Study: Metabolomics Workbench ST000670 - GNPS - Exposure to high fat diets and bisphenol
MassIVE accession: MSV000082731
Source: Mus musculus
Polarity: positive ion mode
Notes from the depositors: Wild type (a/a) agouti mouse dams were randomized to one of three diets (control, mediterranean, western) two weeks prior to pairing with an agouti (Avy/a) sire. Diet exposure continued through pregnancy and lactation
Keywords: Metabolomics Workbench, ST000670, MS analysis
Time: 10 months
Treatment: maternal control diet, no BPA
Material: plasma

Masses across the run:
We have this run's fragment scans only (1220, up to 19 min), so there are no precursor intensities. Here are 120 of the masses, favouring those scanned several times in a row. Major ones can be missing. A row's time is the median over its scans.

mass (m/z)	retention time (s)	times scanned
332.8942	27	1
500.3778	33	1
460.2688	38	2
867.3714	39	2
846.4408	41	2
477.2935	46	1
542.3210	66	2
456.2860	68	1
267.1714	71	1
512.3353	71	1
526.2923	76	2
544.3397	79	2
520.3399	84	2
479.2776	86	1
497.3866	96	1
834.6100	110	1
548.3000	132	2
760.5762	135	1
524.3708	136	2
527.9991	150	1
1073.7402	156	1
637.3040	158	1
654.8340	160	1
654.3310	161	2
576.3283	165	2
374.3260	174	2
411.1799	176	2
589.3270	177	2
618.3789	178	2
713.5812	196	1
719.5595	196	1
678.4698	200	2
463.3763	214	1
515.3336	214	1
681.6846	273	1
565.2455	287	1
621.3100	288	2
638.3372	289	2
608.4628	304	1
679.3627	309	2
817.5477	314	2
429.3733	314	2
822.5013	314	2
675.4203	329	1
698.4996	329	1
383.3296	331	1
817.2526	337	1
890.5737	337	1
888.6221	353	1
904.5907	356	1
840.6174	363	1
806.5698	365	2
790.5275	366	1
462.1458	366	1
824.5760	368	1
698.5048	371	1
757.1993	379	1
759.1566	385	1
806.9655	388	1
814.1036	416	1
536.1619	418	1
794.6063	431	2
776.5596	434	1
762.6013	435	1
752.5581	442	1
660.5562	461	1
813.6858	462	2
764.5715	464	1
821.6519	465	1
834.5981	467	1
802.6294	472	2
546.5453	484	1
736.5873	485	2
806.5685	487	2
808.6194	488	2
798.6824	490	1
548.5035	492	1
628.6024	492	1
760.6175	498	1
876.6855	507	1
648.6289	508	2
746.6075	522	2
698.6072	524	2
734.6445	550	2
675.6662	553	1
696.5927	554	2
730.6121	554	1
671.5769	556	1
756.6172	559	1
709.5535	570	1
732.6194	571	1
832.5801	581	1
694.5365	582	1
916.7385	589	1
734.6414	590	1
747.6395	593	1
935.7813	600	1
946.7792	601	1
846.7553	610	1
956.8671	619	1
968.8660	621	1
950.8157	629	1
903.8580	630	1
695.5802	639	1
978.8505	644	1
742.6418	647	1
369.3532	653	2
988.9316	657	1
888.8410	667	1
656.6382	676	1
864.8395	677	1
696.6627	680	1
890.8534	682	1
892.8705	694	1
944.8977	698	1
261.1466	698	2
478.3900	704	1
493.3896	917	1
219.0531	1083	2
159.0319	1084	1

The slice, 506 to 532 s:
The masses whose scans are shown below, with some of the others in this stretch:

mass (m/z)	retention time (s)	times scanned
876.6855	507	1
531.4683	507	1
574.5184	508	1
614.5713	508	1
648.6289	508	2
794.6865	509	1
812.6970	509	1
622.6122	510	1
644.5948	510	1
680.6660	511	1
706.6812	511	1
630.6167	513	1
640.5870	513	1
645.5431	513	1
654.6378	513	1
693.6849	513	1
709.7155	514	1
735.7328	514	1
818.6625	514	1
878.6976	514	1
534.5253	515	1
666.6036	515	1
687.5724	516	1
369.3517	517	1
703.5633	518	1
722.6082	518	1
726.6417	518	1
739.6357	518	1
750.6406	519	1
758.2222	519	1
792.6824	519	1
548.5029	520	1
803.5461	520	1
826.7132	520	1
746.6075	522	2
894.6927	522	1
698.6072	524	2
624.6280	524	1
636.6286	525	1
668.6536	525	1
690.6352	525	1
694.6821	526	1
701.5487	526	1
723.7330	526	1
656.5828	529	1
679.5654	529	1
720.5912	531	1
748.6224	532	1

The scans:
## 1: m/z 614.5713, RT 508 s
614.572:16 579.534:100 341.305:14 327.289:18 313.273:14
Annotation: Best ion formula, uncertain: C37H76NO5+.
Peak assignments:
  614.572: C37H76NO5+ precursor
  579.534: C37H71O4+ (loss of H2O + NH3)
  341.305: C21H41O3+
  327.289: C20H39O3+
  313.273: C19H37O3+

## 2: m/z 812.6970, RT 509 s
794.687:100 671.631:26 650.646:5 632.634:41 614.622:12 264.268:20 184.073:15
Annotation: Likely formula C48H93NO8 ([M+H]+, ion C48H94NO8+). Likely class: Sphingolipids.
Peak assignments:
  794.687: C48H92NO7+ (loss of H2O)
  671.631: C45H83O3+
  650.646: C42H84NO3+ (loss of C6H10O5)
  632.634: C42H82NO2+ (loss of C6H12O6)
  614.622: C42H80NO+ (loss of C6H14O7)
  264.268: C18H34N+

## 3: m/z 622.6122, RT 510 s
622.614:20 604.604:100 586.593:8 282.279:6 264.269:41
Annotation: ceramide; Cer 18:1;O2/22:0; C40H79NO3; [M+H]+. Double-bond positions are not determined.
Peak assignments:
  622.614: C40H80NO3+ precursor
  604.604: C40H78NO2+ (loss of H2O)
  586.593: C40H76NO+ (loss of 2 H2O)
  282.279: C18H36NO+
  264.269: C18H34N+

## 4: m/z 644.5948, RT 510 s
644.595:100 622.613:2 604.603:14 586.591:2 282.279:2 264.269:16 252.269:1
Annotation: Comes out with scan 3, and the two masses fit one molecule, C40H79NO3, as [M+H]+ there and [M+Na]+ here. The ion is then C40H79NNaO3+.
Peak assignments:
  644.595: C40H79NNaO3+ precursor
  282.279: C18H36NO+
  264.269: C18H34N+
  252.269: C17H34N+

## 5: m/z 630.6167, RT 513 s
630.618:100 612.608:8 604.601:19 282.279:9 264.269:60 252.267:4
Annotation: The ion is C42H80NO2+.
Peak assignments:
  630.618: C42H80NO2+ precursor
  612.608: C42H78NO+ (loss of H2O)
  604.601: C40H78NO2+ (loss of C2H2)
  282.279: C18H36NO+
  264.269: C18H34N+
  252.267: C17H34N+

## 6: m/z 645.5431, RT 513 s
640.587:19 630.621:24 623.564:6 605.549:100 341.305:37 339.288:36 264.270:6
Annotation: Likely formula C39H74O5 ([M+Na]+, ion C39H74NaO5+).
Peak assignments:
  341.305: C21H41O3+

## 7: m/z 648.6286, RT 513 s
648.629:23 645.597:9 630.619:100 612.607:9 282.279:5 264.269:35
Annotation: Level 3: Cer 18:1;O2/24:1 | C42H81NO3 | [M+H]+. Double-bond positions are not determined.
Peak assignments:
  648.629: C42H82NO3+ precursor
  630.619: C42H80NO2+ (loss of H2O)
  612.607: C42H78NO+ (loss of 2 H2O)
  282.279: C18H36NO+
  264.269: C18H34N+

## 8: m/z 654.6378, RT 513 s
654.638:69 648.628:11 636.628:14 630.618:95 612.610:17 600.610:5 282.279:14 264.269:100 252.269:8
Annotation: Likely formula C41H83NO4 ([M+H]+, ion C41H84NO4+).
Peak assignments:
  654.638: C41H84NO4+ precursor
  636.628: C41H82NO3+ (loss of H2O)
  600.610: C41H78NO+ (loss of 3 H2O)
  282.279: C18H36NO+
  264.269: C18H34N+
  252.269: C17H34N+

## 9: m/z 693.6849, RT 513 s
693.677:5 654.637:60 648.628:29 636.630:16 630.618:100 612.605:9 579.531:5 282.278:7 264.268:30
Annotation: Likely inorganic or metal-containing ion.

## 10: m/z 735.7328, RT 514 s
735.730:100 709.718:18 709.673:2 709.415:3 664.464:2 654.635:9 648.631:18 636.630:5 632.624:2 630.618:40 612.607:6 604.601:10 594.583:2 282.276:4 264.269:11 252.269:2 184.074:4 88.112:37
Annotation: By mass alone: 88.112 C5H14N+. Formula candidates: C47H95N2O3+ 0.12.

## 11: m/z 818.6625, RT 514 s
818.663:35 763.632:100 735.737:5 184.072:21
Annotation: The ion is C46H93NO8P+.

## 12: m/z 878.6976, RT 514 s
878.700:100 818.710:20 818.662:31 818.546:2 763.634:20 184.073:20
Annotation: [M+H]+ of PC O-44:5, C52H96NO7P (rule-based lipid annotation).
Peak assignments:
  878.700: C52H97NO7P+ precursor
  763.634: C47H88O5P+ (loss of C5H9NO2)
  184.073: C5H15NO4P+

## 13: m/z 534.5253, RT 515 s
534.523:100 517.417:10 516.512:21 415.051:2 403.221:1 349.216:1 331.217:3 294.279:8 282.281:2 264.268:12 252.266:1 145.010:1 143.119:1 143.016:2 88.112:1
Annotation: Best ion formula, uncertain: C35H68NO2+. This scan alone may not settle the call.
Peak assignments:
  534.523: C35H68NO2+ precursor
  516.512: C35H66NO+ (loss of H2O)
  294.279: C19H36NO+
  282.281: C18H36NO+
  264.268: C18H34N+
  88.112: C5H14N+

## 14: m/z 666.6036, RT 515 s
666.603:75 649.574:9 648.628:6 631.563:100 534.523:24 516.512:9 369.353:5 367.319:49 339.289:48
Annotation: The ion is C41H80NO5+.
Peak assignments:
  666.603: C41H80NO5+ precursor
  649.574: C41H77O5+ (loss of NH3)
  631.563: C41H75O4+ (loss of H2O + NH3)
  534.523: C35H68NO2+ (loss of C6H12O3)
  516.512: C35H66NO+ (loss of C6H14O4)
  367.319: C23H43O3+
  339.289: C21H39O3+

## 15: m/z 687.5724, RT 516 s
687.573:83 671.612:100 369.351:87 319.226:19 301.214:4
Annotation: Best ion formula, uncertain: C47H75O3+. This scan alone may not settle the call.
Peak assignments:
  687.573: C47H75O3+ precursor
  369.351: C27H45+
  319.226: C20H31O3+
  301.214: C20H29O2+

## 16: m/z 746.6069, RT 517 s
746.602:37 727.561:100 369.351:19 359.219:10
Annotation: Best ion formula, uncertain: C49H80NO4+. This scan alone may not settle the call. Much of the strong signal is not assigned to this ion.

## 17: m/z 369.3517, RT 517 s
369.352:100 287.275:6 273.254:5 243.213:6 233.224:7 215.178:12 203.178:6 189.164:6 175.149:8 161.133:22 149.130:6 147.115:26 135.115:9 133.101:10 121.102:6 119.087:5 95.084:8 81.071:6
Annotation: The ion is C27H45+. This scan alone may not settle the call.

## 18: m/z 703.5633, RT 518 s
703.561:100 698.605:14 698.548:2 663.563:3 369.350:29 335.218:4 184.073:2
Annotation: Best ion formula, uncertain: C45H76NaO4+.
Peak assignments:
  703.561: C45H76NaO4+ precursor
  335.218: C18H32NaO4+

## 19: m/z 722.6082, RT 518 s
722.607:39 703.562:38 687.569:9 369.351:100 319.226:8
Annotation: Likely formula C47H76O4 ([M+NH4]+, ion C47H80NO4+).
Peak assignments:
  722.607: C47H80NO4+ precursor
  687.569: C47H75O3+ (loss of H2O + NH3)
  369.351: C27H45+
  319.226: C20H31O3+

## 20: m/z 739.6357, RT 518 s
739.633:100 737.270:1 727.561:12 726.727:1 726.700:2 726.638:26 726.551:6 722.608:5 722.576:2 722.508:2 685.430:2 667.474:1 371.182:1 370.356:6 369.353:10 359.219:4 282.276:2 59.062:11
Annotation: Best ion formula, uncertain: C47H83N2O4+. Another ion of the same compound would help confirm this.

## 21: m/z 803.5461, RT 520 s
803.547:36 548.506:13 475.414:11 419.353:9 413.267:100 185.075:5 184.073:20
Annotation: Best ion formula, uncertain: C48H76NaO8+.
Peak assignments:
  803.547: C48H76NaO8+ precursor
  419.353: C27H47O3+

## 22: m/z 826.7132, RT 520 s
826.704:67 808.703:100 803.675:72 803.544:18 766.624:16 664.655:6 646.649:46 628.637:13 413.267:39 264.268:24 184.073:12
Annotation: Precursor loses H2O to 808.703, C6H12O6 to 646.649.

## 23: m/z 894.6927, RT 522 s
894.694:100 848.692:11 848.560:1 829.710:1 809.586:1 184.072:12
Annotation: Level 3: PC 44:4 | C52H96NO8P | [M+H]+.
Peak assignments:
  894.694: C52H97NO8P+ precursor
  848.692: C51H95NO6P+ (loss of CH2O2)
  184.072: C5H15NO4P+

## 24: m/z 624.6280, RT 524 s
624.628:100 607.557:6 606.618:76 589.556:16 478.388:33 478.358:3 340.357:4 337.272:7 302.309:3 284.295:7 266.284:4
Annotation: Tentatively the lipid Cer 40:0;O2 (C40H81NO3, [M+H]+). This scan alone may not settle the call.
Peak assignments:
  624.628: C40H82NO3+ precursor
  606.618: C40H80NO2+ (loss of H2O)
  340.357: C22H46NO+
  284.295: C18H38NO+
  266.284: C18H36N+

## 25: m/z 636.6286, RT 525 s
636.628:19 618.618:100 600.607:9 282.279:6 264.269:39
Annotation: ceramide; Cer 18:1;O2/23:0; C41H81NO3; [M+H]+.
Peak assignments:
  636.628: C41H82NO3+ precursor
  618.618: C41H80NO2+ (loss of H2O)
  600.607: C41H78NO+ (loss of 2 H2O)
  282.279: C18H36NO+
  264.269: C18H34N+

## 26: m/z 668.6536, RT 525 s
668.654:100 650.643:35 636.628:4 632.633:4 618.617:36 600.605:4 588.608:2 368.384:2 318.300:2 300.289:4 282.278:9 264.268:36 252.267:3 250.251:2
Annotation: Best ion formula, uncertain: C42H86NO4+. Likely class: Sphingolipids.
Peak assignments:
  668.654: C42H86NO4+ precursor
  650.643: C42H84NO3+ (loss of H2O)
  636.628: C41H82NO3+ (loss of CH4O)
  632.633: C42H82NO2+ (loss of 2 H2O)
  618.617: C41H80NO2+
  600.605: C41H78NO+
  588.608: C40H78NO+
  318.300: C18H40NO3+
  300.289: C18H38NO2+
  282.278: C18H36NO+
  264.268: C18H34N+
  252.267: C17H34N+

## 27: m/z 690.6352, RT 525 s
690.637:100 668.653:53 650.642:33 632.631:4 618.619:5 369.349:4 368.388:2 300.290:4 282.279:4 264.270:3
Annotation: Likely inorganic or metal-containing ion.

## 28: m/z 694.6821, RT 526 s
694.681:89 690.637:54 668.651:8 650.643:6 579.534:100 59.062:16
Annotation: Likely inorganic or metal-containing ion.

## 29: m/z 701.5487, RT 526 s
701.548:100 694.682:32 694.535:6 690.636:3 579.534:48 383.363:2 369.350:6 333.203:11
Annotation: Likely formula C45H74O4 ([M+Na]+, ion C45H74NaO4+). Another ion of the same compound would help confirm this.
Peak assignments:
  701.548: C45H74NaO4+ precursor
  333.203: C18H30NaO4+

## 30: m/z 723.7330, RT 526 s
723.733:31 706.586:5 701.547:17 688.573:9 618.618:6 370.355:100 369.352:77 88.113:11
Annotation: By mass alone: 88.113 C5H14N+. Formula candidates: C46H95N2O3+ 0.34.

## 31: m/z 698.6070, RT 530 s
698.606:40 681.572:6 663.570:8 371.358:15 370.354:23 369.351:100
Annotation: Likely formula C45H76O4 ([M+NH4]+, ion C45H80NO4+). Likely class: Steroids and steroid derivatives.
Peak assignments:
  698.606: C45H80NO4+ precursor
  663.570: C45H75O3+ (loss of H2O + NH3)
  369.351: C27H45+

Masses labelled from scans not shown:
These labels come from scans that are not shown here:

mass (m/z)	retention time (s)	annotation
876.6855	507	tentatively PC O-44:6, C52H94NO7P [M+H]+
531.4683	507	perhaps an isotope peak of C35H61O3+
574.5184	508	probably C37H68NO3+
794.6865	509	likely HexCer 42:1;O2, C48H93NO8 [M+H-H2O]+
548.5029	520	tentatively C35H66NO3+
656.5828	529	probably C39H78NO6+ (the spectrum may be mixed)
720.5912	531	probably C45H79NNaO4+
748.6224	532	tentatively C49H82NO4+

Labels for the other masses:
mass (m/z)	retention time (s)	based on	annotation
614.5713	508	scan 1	tentatively C37H76NO5+
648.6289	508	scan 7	Cer 18:1;O2/24:1, C42H81NO3 [M+H]+
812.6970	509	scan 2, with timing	probably [M+H]+ of the molecule that gives 794.6865 (likely HexCer 42:1;O2)
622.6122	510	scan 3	Cer 18:1;O2/22:0, C40H79NO3 [M+H]+
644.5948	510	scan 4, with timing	probably [M+Na]+ of the molecule that gives 622.6122 (Cer 18:1;O2/22:0)
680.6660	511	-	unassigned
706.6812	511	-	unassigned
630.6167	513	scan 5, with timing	probably [M+H-H2O]+ of the molecule that gives 648.6289 (Cer 18:1;O2/24:1)
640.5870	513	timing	probably [M+NH4]+ of the molecule that gives 645.5431 (C39H74O5)
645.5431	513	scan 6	probably C39H74O5 [M+Na]+
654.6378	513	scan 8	probably C41H83NO4 [M+H]+
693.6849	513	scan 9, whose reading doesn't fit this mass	unassigned
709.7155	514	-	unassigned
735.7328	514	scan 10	unassigned
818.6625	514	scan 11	probably C46H93NO8P+
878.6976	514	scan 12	PC O-44:5, C52H96NO7P [M+H]+
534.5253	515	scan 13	tentatively C35H68NO2+
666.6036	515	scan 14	C41H80NO5+
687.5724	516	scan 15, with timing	probably [M+H-H2O]+ of the molecule that gives 722.6082 (C47H76O4)
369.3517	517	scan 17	probably C27H45+
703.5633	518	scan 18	tentatively C45H76NaO4+
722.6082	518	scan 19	probably C47H76O4 [M+NH4]+
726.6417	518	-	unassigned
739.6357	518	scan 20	tentatively C47H83N2O4+
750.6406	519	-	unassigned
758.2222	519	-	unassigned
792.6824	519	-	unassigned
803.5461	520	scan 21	tentatively C48H76NaO8+
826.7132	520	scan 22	unassigned
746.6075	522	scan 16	tentatively C49H80NO4+ (the spectrum may be mixed)
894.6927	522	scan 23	PC 44:4, C52H96NO8P [M+H]+
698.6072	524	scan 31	probably C45H76O4 [M+NH4]+
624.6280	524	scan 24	tentatively Cer 40:0;O2, C40H81NO3 [M+H]+
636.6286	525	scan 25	Cer 18:1;O2/23:0, C41H81NO3 [M+H]+
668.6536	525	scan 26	tentatively C42H86NO4+
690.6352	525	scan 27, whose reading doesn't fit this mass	unassigned
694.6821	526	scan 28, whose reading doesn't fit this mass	unassigned
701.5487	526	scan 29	probably C45H74O4 [M+Na]+
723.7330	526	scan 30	unassigned
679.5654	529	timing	probably [M+H]+ of the molecule that gives 701.5487 (C45H74O4)

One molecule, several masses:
- At 508 s, 2 masses probably come from one molecule, Cer 18:1;O2/24:1 (C42H81NO3): 648.6289 [M+H]+ and 630.6167 [M+H-H2O]+.
- At 509 s, 2 masses probably come from one molecule, likely HexCer 42:1;O2 (C48H93NO8): 794.6865 [M+H-H2O]+ and 812.6970 [M+H]+.
- At 510 s, 2 masses probably come from one molecule, Cer 18:1;O2/22:0 (C40H79NO3): 622.6122 [M+H]+ and 644.5948 [M+Na]+.
- At 513 s, 2 masses probably come from one molecule, C39H74O5: 645.5431 [M+Na]+ and 640.5870 [M+NH4]+.
- At 518 s, 2 masses probably come from one molecule, C47H76O4: 722.6082 [M+NH4]+ and 687.5724 [M+H-H2O]+.
- At 526 s, 2 masses probably come from one molecule, C45H74O4: 701.5487 [M+Na]+ and 679.5654 [M+H]+.